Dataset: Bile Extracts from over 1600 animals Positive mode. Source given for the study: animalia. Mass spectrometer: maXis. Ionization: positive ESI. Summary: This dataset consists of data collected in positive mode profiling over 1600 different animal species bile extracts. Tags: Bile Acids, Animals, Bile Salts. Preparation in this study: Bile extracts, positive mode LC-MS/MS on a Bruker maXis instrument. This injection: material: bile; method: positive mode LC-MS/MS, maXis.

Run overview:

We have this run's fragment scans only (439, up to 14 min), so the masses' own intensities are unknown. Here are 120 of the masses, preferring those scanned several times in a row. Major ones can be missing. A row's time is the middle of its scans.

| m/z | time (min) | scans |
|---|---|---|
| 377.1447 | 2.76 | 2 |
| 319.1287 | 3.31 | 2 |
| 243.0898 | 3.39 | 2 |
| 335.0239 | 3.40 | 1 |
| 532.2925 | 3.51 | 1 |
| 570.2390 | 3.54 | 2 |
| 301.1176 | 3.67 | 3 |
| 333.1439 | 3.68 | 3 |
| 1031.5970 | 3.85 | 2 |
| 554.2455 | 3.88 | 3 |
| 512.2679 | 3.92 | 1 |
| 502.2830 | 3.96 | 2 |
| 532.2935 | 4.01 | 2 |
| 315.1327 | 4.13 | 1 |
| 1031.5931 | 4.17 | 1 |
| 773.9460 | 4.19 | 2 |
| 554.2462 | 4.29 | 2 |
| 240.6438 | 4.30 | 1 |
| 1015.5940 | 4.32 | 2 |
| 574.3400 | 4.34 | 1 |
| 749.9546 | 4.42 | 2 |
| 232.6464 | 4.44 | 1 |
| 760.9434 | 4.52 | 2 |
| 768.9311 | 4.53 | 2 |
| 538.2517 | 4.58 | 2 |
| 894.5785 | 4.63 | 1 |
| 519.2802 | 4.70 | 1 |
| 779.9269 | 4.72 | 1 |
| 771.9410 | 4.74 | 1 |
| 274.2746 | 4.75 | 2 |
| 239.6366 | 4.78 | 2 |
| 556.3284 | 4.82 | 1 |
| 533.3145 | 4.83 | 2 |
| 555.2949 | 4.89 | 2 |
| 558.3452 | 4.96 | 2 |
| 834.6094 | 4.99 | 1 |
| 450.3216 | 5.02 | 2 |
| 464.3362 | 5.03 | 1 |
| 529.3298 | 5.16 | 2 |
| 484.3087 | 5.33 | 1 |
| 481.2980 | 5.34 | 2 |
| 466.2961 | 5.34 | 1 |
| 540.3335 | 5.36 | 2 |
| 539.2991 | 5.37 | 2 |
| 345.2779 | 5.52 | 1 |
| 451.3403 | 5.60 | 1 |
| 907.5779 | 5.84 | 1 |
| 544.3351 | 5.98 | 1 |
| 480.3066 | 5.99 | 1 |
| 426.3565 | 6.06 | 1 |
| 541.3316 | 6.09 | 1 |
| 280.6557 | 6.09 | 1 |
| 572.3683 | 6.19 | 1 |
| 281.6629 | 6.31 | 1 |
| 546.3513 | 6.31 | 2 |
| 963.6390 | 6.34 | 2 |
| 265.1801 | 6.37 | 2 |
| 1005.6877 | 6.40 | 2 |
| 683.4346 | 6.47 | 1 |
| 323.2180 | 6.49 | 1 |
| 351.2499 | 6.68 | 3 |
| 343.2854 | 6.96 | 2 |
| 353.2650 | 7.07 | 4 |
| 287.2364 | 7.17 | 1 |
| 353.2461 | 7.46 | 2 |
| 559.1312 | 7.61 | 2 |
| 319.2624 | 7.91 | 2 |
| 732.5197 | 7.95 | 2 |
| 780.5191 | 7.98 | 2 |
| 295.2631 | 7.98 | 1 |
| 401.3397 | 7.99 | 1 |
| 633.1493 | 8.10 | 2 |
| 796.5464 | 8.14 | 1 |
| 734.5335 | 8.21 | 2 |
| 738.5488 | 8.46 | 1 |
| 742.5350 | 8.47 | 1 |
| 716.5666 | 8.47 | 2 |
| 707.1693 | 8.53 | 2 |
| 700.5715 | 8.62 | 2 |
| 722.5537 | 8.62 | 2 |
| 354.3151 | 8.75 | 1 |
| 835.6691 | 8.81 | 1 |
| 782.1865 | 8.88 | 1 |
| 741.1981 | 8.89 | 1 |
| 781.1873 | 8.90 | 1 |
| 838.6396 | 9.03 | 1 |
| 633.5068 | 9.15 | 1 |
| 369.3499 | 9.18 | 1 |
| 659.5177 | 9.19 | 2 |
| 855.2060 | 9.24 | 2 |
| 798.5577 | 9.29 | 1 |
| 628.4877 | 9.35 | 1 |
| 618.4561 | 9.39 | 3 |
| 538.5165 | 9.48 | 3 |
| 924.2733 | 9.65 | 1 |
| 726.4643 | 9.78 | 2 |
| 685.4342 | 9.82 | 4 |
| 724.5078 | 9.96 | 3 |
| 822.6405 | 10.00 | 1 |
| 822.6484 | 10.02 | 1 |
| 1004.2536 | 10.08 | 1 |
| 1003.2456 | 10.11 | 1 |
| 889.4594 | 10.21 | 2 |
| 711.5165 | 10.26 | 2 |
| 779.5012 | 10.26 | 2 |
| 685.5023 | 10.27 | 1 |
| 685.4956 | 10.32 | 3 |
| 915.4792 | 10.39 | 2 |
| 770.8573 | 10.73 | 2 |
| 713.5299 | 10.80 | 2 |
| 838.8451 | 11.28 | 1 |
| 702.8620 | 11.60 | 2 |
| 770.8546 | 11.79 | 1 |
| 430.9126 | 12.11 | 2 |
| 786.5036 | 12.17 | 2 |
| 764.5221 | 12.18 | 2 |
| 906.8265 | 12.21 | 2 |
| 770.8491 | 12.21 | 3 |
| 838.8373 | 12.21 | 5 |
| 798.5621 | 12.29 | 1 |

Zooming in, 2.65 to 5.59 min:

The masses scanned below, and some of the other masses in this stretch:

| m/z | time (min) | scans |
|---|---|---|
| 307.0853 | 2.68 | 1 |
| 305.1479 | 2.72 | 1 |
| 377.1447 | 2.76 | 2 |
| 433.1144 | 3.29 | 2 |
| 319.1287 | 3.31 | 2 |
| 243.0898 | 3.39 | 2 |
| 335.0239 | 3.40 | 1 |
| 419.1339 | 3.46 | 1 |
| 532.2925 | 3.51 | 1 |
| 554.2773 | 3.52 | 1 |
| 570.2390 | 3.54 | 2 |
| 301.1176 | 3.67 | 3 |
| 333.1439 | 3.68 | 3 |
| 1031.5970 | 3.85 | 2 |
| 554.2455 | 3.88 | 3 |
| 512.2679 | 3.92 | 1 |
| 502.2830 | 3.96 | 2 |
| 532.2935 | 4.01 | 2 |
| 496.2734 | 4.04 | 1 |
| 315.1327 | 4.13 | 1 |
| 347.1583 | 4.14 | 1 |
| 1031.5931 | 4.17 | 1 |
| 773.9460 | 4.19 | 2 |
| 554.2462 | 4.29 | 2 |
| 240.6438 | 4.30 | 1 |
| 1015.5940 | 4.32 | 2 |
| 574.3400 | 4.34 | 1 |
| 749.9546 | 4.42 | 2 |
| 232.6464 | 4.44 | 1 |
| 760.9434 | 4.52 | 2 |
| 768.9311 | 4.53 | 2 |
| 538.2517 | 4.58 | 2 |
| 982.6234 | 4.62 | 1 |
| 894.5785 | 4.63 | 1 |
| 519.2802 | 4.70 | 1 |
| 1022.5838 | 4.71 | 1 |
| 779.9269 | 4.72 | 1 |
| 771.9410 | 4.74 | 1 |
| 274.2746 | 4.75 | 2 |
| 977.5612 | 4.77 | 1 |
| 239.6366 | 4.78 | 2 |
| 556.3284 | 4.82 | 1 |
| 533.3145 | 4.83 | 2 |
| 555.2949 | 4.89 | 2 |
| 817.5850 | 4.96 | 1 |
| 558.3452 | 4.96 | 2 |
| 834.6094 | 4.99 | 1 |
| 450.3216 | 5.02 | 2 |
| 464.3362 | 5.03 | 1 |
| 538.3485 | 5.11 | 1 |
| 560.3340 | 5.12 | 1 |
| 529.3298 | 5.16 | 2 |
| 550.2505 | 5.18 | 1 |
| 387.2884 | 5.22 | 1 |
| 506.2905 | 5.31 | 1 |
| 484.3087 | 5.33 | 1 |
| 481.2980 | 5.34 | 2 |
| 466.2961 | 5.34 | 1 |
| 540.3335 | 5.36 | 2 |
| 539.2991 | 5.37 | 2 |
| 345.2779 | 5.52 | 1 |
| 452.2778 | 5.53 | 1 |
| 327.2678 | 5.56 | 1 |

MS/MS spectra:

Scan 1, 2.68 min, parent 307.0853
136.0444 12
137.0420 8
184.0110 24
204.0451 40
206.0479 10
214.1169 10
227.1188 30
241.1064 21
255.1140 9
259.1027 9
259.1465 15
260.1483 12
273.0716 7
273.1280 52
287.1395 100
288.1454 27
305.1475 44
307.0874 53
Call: Tentative composition C13H15N4O3S+. Some main peaks are unassigned, so the spectrum may be mixed.

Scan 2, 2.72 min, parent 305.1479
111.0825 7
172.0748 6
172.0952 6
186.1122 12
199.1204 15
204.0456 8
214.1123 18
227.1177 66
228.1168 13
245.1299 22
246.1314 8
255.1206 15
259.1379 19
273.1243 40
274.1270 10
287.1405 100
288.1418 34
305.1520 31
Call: Likely formula C16H20N2O4 ([M+H]+, ion C16H21N2O4+). A better scan would help confirm this. Confidence 0.71.
Peak assignments:
  m/z 172.0748 C11H10NO+ (loss of C5H11NO3)
  m/z 186.1122 C9H16NO3+ (loss of C7H5NO)
  m/z 227.1177 C14H15N2O+ (loss of C2H6O3)
  m/z 245.1299 C14H17N2O2+ (loss of C2H4O2)
  m/z 273.1243 C15H17N2O3+ (loss of CH4O)
  m/z 287.1405 C16H19N2O3+ (loss of H2O)
  m/z 305.1520 precursor

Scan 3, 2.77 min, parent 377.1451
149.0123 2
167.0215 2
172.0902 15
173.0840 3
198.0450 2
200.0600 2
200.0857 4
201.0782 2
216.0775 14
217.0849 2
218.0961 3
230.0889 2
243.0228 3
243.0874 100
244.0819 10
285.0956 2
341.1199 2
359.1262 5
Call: C17H20N4O6, seen as [M+H]+; assigned to Riboflavin, Cc1cc2nc3c(=O)[nH]c(=O)nc-3n(CC(O)C(O)C(O)CO)c2cc1C. Confidence 0.90. Likely class: Pteridines and derivatives.
Candidates for C17H20N4O6 [M+H]+, with the chance of each:
  Riboflavin, Cc1cc2nc3c(=O)[nH]c(=O)nc-3n(CC(O)C(O)C(O)CO)c2cc1C (90%)
  not listed (10%)
Peak assignments:
  m/z 216.0775 C11H10N3O2+ (loss of C6H11NO4)
  m/z 244.0819 C10H14NO6+ (loss of C7H7N3)

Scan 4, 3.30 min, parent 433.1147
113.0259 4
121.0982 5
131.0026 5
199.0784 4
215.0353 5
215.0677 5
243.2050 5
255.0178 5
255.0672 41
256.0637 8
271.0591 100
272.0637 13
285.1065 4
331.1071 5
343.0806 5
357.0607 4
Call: The ion is C21H21O10+. Confidence 0.92.
Peak assignments:
  m/z 215.0353 C12H7O4+
  m/z 255.0672 C15H11O4+ (loss of C6H10O6)
  m/z 271.0591 C15H11O5+ (loss of C6H10O5)
  m/z 343.0806 C18H15O7+ (loss of C3H6O3)
  m/z 357.0607 C18H13O8+ (loss of C3H8O2)

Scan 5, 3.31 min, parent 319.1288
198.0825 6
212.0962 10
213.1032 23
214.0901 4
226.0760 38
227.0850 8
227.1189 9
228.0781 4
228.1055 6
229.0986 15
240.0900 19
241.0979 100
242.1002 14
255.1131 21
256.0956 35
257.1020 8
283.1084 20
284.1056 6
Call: Likely formula C16H18N2O5 ([M+H]+, ion C16H19N2O5+). Confidence 0.94.
Candidates for C16H18N2O5 [M+H]+, with the chance of each:
  C=CC1=C(C)C(O)(C=C2NC(=O)C(CCC(=O)O)=C2C)NC1=O (10%)
  C=CC1=C(C)C(=O)NC1(O)C=C1NC(=O)C(CCC(=O)O)=C1C (8%)
  C=CC1=C(C)C(=O)NC1=CC1(O)NC(=O)C(CCC(=O)O)=C1C (5%)
  not listed (77%)
Peak assignments:
  m/z 213.1032 C13H13N2O+ (loss of C3H6O4)
  m/z 227.1189 C14H15N2O+ (loss of C2H4O4)
  m/z 229.0986 C13H13N2O2+ (loss of C3H6O3)
  m/z 240.0900 C14H12N2O2+•
  m/z 241.0979 C14H13N2O2+ (loss of C2H6O3)
  m/z 255.1131 C15H15N2O2+ (loss of CH2O2 + H2O)
  m/z 256.0956 C15H14NO3+ (loss of CH5NO2)
  m/z 283.1084 C16H15N2O3+ (loss of 2 H2O)

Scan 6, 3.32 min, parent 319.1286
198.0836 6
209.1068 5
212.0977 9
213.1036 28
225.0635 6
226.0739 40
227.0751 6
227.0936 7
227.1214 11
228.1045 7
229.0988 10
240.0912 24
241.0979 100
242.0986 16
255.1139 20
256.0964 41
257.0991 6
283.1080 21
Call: Likely formula C16H18N2O5 ([M+H]+, ion C16H19N2O5+). Confidence 0.93.
Candidates for C16H18N2O5 [M+H]+, with the chance of each:
  C=CC1=C(C)C(O)(C=C2NC(=O)C(CCC(=O)O)=C2C)NC1=O (10%)
  C=CC1=C(C)C(=O)NC1(O)C=C1NC(=O)C(CCC(=O)O)=C1C (8%)
  C=CC1=C(C)C(=O)NC1=CC1(O)NC(=O)C(CCC(=O)O)=C1C (5%)
  not listed (77%)
Peak assignments:
  m/z 209.1068 C14H13N2+ (loss of C2H6O5)
  m/z 213.1036 C13H13N2O+ (loss of C3H6O4)
  m/z 226.0739 C13H10N2O2+•
  m/z 229.0988 C13H13N2O2+ (loss of C3H6O3)
  m/z 240.0912 C14H12N2O2+•
  m/z 241.0979 C14H13N2O2+ (loss of C2H6O3)
  m/z 255.1139 C15H15N2O2+ (loss of CH2O2 + H2O)
  m/z 256.0964 C15H14NO3+ (loss of CH5NO2)
  m/z 283.1080 C16H15N2O3+ (loss of 2 H2O)

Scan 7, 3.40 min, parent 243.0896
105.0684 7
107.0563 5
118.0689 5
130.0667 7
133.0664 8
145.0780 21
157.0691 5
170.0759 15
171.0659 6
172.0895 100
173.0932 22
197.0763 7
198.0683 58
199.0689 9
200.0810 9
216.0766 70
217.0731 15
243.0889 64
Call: [M+H]+ of C12H10N4O2, probably lumichrome, Cc1cc2nc3[nH]c(=O)[nH]c(=O)c3nc2cc1C. Some main peaks are unassigned, so the spectrum may be mixed.

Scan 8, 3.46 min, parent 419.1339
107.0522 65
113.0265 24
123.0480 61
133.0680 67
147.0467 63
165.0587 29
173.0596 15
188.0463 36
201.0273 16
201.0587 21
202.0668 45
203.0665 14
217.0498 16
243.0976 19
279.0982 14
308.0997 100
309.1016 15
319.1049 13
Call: Tentative composition C21H23O9+. A better scan would help confirm this. Some main peaks are unassigned, so the spectrum may be mixed.

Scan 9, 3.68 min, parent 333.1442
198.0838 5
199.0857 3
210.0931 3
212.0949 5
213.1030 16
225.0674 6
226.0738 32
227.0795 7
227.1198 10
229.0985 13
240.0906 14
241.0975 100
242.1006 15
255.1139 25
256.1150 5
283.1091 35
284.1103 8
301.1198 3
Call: Likely formula C17H20N2O5 ([M+H]+, ion C17H21N2O5+). Confidence 0.94.
Peak assignments:
  m/z 213.1030 C13H13N2O+ (loss of C4H8O4)
  m/z 226.0738 C13H10N2O2+•
  m/z 227.1198 C14H15N2O+ (loss of C3H6O4)
  m/z 229.0985 C13H13N2O2+ (loss of C4H8O3)
  m/z 240.0906 C14H12N2O2+•
  m/z 241.0975 C14H13N2O2+ (loss of C3H8O3)
  m/z 255.1139 C15H15N2O2+ (loss of C2H6O3)
  m/z 283.1091 C16H15N2O3+

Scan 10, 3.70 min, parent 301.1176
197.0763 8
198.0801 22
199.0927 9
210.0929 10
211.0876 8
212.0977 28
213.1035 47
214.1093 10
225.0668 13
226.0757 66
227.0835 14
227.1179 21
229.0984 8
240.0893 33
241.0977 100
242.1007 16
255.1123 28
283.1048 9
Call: Likely formula C16H16N2O4 ([M+H]+, ion C16H17N2O4+). Confidence 0.77.
Peak assignments:
  m/z 198.0801 C12H10N2O+•
  m/z 210.0929 C14H12NO+ (loss of C2H5NO3)
  m/z 211.0876 C13H11N2O+ (loss of C3H6O3)
  m/z 213.1035 C13H13N2O+ (loss of C3H4O3)
  m/z 225.0668 C13H9N2O2+ (loss of C3H8O2)
  m/z 226.0757 C13H10N2O2+•
  m/z 227.0835 C13H11N2O2+ (loss of C3H6O2)
  m/z 227.1179 C14H15N2O+ (loss of C2H2O3)
  m/z 229.0984 C13H13N2O2+ (loss of C3H4O2)
  m/z 240.0893 C14H12N2O2+•
  m/z 241.0977 C14H13N2O2+ (loss of C2H4O2)
  m/z 255.1123 C15H15N2O2+ (loss of CH2O2)

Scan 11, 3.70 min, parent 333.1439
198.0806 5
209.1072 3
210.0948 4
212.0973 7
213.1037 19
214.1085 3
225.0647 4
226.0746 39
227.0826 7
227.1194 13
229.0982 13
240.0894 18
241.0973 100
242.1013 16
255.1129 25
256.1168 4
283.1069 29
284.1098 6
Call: Likely formula C17H20N2O5 ([M+H]+, ion C17H21N2O5+). Confidence 0.94.
Peak assignments:
  m/z 213.1037 C13H13N2O+ (loss of C4H8O4)
  m/z 226.0746 C13H10N2O2+•
  m/z 227.0826 C13H11N2O2+ (loss of C4H10O3)
  m/z 227.1194 C14H15N2O+ (loss of C3H6O4)
  m/z 229.0982 C13H13N2O2+ (loss of C4H8O3)
  m/z 240.0894 C14H12N2O2+•
  m/z 241.0973 C14H13N2O2+ (loss of C3H8O3)
  m/z 255.1129 C15H15N2O2+ (loss of C2H6O3)
  m/z 283.1069 C16H15N2O3+

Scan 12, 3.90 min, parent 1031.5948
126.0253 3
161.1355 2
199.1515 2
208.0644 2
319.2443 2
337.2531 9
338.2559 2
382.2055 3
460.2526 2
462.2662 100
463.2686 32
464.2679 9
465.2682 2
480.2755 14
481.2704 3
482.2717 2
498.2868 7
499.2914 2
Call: The ion is C52H91N2O14S2+. Confidence 1.00.

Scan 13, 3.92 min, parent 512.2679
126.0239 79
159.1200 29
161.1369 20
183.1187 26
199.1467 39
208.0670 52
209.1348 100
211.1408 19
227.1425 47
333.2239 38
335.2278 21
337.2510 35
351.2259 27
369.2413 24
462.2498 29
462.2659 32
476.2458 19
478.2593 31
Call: Tentative composition C26H42NO7S+. Confidence 0.78. Likely class: Steroids and steroid derivatives.
Peak assignments:
  m/z 159.1200 C9H19S+
  m/z 161.1369 C9H21S+
  m/z 209.1348 C13H21S+
  m/z 227.1425 C16H19O+
  m/z 337.2510 C24H33O+
  m/z 369.2413 C24H33O3+
  m/z 476.2458 C26H38NO5S+ (loss of 2 H2O)

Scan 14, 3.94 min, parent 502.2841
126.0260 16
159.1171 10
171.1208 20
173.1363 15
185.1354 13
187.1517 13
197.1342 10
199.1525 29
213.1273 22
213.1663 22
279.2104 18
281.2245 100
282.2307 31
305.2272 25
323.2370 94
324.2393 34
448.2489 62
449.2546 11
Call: Level 2: C25H43NO7S | [M+H]+ | CC(CC(=O)NCCS(=O)(=O)O)C1CCC2C3C(O)CC4CC(O)CCC4(C)C3CC(O)C12C.
Peak assignments:
  m/z 159.1171 C12H15+
  m/z 171.1208 C10H19S+
  m/z 173.1363 C10H21S+
  m/z 185.1354 C11H21S+
  m/z 187.1517 C11H23S+
  m/z 197.1342 C15H17+
  m/z 199.1525 C12H23S+
  m/z 213.1273 C15H17O+
  m/z 213.1663 C13H25S+
  m/z 305.2272 C23H29+
  m/z 323.2370 C23H31O+

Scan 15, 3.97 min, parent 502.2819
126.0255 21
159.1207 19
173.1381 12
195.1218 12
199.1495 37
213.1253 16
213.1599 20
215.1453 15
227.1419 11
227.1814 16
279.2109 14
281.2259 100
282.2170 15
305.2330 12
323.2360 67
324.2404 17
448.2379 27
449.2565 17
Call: The ion is C25H44NO7S+. Confidence 1.00. Likely class: Steroids and steroid derivatives.
Peak assignments:
  m/z 159.1207 C9H19S+
  m/z 199.1495 C15H19+
  m/z 215.1453 C12H23OS+
  m/z 227.1419 C16H19O+
  m/z 305.2330 C16H33O5+ (loss of C9H11NO2S)
  m/z 323.2360 C23H31O+
  m/z 448.2379 C21H38NO7S+ (loss of C4H6)
  m/z 449.2565 C22H41O7S+ (loss of C3H3N)

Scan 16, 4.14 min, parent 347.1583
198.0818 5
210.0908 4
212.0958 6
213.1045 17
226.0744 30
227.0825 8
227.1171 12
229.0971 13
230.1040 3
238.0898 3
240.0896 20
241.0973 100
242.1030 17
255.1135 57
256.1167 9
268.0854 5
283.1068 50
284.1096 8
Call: Likely formula C18H22N2O5 ([M+H]+, ion C18H23N2O5+). Confidence 0.95.
Peak assignments:
  m/z 210.0908 C14H12NO+ (loss of C4H11NO4)
  m/z 226.0744 C13H10N2O2+•
  m/z 227.0825 C13H11N2O2+ (loss of C5H12O3)
  m/z 227.1171 C14H15N2O+ (loss of C4H8O4)
  m/z 229.0971 C13H13N2O2+ (loss of C5H10O3)
  m/z 240.0896 C14H12N2O2+•
  m/z 241.0973 C14H13N2O2+ (loss of C4H10O3)
  m/z 255.1135 C15H15N2O2+ (loss of C3H8O3)
  m/z 283.1068 C16H15N2O3+

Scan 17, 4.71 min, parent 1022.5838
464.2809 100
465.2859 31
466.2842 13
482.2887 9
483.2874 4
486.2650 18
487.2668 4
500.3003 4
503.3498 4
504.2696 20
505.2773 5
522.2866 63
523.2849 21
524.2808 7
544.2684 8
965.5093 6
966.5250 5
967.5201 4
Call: Tentative composition C52H90N2NaO12S2+. The selected precursor is its M+1 isotope peak. Confidence 0.75.

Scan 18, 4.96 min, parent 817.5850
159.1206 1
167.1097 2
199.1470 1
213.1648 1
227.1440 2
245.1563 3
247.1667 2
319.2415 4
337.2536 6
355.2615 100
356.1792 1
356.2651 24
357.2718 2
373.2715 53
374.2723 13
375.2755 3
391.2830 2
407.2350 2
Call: The ion is C48H81O10+. Confidence 1.00.
Peak assignments:
  m/z 337.2536 C24H33O+
  m/z 355.2615 C24H35O2+
  m/z 373.2715 C24H37O3+

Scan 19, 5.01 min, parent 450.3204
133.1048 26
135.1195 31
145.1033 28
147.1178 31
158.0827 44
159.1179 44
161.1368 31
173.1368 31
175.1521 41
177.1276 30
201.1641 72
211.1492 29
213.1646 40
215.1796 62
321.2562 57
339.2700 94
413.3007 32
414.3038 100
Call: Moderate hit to Glycoursodeoxycholic acid, CC(CCC(=O)NCC(=O)O)C1CCC2C3C(O)CC4CC(O)CCC4(C)C3CCC12C; C26H43NO5 as [M+H]+. The formula is firmer than the structure. Alternative with the same formula: glycodeoxycholic acid (CC(CCC(=O)NCC(=O)O)C1CCC2C3CCC4CC(O)CCC4(C)C3CC(O)C12C).
Peak assignments:
  m/z 147.1178 C11H15+
  m/z 158.0827 C7H12NO3+
  m/z 159.1179 C12H15+
  m/z 177.1276 C12H17O+
  m/z 201.1641 C15H21+
  m/z 211.1492 C16H19+
  m/z 213.1646 C16H21+
  m/z 215.1796 C16H23+
  m/z 321.2562 C24H33+
  m/z 339.2700 C24H35O+
  m/z 414.3038 C26H40NO3+ (loss of 2 H2O)

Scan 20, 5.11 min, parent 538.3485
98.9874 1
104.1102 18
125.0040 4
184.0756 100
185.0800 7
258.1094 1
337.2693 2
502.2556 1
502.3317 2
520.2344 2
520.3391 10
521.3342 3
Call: Likely formula C26H52NO8P ([M+H]+, ion C26H53NO8P+). Confidence 0.97.
Peak assignments:
  m/z 184.0756 C12H10NO+
  m/z 520.3391 C26H51NO7P+ (loss of H2O)

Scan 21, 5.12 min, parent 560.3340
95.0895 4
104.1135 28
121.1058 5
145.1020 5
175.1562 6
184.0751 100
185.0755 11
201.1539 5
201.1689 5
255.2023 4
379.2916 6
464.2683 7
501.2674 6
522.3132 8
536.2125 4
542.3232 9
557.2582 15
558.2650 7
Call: Elutes with scan 20, and the two masses fit one molecule, C26H52NO8P, as [M+H]+ there and [M+Na]+ here. So this ion is probably C26H52NNaO8P+.
Peak assignments:
  m/z 145.1020 C11H13+
  m/z 184.0751 C12H10NO+
  m/z 542.3232 C26H50NNaO7P+ (loss of H2O)

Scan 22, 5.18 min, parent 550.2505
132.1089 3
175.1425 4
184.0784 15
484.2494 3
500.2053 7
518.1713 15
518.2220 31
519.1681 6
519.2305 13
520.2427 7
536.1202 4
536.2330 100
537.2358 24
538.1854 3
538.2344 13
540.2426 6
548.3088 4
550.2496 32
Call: C27H30F2N9O2+ fits the precursor's mass; [M+H]+ of C27H29F2N9O2. Structure not assigned.
Peak assignments:
  m/z 184.0784 C9H11FNO2+
  m/z 518.2220 C26H26F2N9O+ (loss of CH4O)
  m/z 519.2305 C26H27F2N9O+•
  m/z 520.2427 C26H28F2N9O+ (loss of CH2O)
  m/z 536.2330 C26H28F2N9O2+ (loss of CH2)
  m/z 550.2496 precursor

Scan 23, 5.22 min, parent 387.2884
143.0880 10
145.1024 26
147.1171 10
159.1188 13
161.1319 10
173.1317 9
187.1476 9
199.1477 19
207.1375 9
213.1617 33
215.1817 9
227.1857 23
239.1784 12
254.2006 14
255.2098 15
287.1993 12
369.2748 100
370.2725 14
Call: The ion is C25H39O3+.

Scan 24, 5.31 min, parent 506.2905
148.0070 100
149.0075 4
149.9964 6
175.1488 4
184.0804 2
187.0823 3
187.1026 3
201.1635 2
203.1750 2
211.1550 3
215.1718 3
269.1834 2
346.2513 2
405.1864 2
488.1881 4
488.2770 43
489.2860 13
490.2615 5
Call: Likely formula C26H45NO5S ([M+Na]+, ion C26H45NNaO5S+). Confidence 0.96.
Candidates for C26H45NO5S [M+Na]+, with the chance of each:
  CC(CCC(=O)NCCS(=O)(=O)O)C1CCC2C3C(O)CC4CCCCC4(C)C3CCC12C (8%)
  CC(CCC(=O)NCCS(=O)(=O)O)C1CCC2C3CCC4CC(O)CCC4(C)C3CC(C)C12 (4%)
  not listed (88%)
Peak assignments:
  m/z 148.0070 C4H6NO3S+
  m/z 489.2860 C26H44NNaO4S+•
  m/z 490.2615 C25H41NNaO5S+ (loss of CH4)

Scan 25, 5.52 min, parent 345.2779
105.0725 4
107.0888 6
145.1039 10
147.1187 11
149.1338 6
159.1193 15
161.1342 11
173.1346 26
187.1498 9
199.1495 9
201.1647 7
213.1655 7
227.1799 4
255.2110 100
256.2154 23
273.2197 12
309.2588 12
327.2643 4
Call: The ion is C23H37O2+. Confidence 0.99. Likely class: Steroids and steroid derivatives.
Candidates for C23H36O2 [M+H]+, with the chance of each:
  CC(=O)C(C)C1CCC2C3CC=C4CC(O)CCC4(C)C3CCC12C (19%)
  not listed (81%)
Peak assignments:
  m/z 149.1338 C11H17+ (loss of C12H20O2)
  m/z 187.1498 C14H19+ (loss of C9H18O2)
  m/z 199.1495 C15H19+ (loss of C8H18O2)
  m/z 201.1647 C15H21+ (loss of C8H16O2)
  m/z 213.1655 C16H21+ (loss of C7H16O2)
  m/z 227.1799 C17H23+ (loss of C6H14O2)
  m/z 255.2110 C19H27+ (loss of C4H10O2)
  m/z 273.2197 C19H29O+ (loss of C4H8O)
  m/z 309.2588 C23H33+ (loss of 2 H2O)

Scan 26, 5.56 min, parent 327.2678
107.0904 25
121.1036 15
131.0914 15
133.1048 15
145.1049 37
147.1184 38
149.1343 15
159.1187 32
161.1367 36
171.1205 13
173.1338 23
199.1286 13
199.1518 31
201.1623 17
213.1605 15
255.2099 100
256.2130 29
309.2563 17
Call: Tentative composition C23H35O+. This ion alone may not settle the call. Some main peaks are unassigned, so the spectrum may be mixed.

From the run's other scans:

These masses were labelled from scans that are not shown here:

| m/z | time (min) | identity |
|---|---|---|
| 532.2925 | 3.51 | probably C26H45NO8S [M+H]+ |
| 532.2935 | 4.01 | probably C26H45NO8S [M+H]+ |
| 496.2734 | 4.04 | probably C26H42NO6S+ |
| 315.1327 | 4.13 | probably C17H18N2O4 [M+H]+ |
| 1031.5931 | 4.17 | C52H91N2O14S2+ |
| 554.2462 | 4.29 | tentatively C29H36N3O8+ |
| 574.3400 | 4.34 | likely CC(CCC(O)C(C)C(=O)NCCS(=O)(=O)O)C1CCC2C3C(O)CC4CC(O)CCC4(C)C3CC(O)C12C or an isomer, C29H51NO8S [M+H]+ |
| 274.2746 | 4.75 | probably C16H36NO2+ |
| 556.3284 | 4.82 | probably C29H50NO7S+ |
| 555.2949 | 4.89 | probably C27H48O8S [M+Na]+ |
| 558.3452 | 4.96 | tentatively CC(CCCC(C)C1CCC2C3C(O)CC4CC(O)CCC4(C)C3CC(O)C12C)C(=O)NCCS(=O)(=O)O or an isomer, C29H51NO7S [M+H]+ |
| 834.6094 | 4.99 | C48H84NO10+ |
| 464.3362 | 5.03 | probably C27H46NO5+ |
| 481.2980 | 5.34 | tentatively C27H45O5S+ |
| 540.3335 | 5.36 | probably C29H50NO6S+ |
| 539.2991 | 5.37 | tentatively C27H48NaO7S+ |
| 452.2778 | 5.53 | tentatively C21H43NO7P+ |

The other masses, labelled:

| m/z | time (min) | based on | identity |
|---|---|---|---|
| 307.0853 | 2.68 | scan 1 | tentatively C13H15N4O3S+ (the spectrum may be mixed) |
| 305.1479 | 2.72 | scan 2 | probably C16H20N2O4 [M+H]+ |
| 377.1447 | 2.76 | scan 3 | Riboflavin, C17H20N4O6 [M+H]+ |
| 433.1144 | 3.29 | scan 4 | C21H21O10+ |
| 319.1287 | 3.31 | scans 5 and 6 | probably C16H18N2O5 [M+H]+ |
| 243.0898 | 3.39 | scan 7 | likely lumichrome, C12H10N4O2 [M+H]+ (the spectrum may be mixed) |
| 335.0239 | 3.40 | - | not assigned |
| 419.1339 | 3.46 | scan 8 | tentatively C21H23O9+ (the spectrum may be mixed) |
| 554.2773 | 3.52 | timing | probably [M+Na]+ of the molecule that gives 532.2925 (C26H45NO8S) |
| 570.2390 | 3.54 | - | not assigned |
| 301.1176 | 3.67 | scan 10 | probably C16H16N2O4 [M+H]+ |
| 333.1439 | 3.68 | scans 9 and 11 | probably C17H20N2O5 [M+H]+ |
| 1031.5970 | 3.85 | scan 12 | C52H91N2O14S2+ |
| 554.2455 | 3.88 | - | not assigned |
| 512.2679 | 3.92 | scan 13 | tentatively C26H42NO7S+ |
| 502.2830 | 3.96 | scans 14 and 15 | putatively CC(CC(=O)NCCS(=O)(=O)O)C1CCC2C3C(O)CC4CC(O)CCC4(C)C3CC(O)C12C, C25H43NO7S [M+H]+ |
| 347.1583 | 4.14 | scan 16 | probably C18H22N2O5 [M+H]+ |
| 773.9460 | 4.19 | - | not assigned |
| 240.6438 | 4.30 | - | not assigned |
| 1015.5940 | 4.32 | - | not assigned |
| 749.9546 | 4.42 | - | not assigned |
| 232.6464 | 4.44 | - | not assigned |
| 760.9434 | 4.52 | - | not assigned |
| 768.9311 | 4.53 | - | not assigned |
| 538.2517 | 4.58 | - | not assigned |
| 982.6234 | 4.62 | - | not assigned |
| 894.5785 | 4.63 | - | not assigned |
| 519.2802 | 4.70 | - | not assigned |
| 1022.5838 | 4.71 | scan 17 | perhaps an isotope peak of C52H90N2NaO12S2+ |
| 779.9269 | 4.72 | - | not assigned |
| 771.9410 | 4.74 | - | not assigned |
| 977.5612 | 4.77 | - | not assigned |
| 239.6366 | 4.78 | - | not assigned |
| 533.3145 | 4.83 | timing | probably [M+H]+ of the molecule that gives 555.2949 (C27H48O8S) |
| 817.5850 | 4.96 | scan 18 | C48H81O10+ |
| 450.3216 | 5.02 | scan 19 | tentatively Glycoursodeoxycholic acid or an isomer, C26H43NO5 [M+H]+ |
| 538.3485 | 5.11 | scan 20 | probably C26H52NO8P [M+H]+ |
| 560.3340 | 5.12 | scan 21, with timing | probably [M+Na]+ of the molecule that gives 538.3485 (C26H52NO8P) |
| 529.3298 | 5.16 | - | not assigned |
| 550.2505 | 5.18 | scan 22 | probably C27H29F2N9O2 [M+H]+ |
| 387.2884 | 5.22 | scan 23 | probably C25H39O3+ |
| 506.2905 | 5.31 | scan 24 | probably C26H45NO5S [M+Na]+ |
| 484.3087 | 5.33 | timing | probably [M+H]+ of the molecule that gives 506.2905 (C26H45NO5S) |
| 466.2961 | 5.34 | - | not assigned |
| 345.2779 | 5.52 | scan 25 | C23H37O2+ |
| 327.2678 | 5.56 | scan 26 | tentatively C23H35O+ (the spectrum may be mixed) |

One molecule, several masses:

- At 3.51 min, 2 masses probably come from one molecule, C26H45NO8S: 532.2925 [M+H]+ and 554.2773 [M+Na]+.
- At 4.89 min, 2 masses probably come from one molecule, C27H48O8S: 555.2949 [M+Na]+ and 533.3145 [M+H]+.
- At 5.11 min, 2 masses probably come from one molecule, C26H52NO8P: 538.3485 [M+H]+ and 560.3340 [M+Na]+.
- At 5.31 min, 2 masses probably come from one molecule, C26H45NO5S: 506.2905 [M+Na]+ and 484.3087 [M+H]+.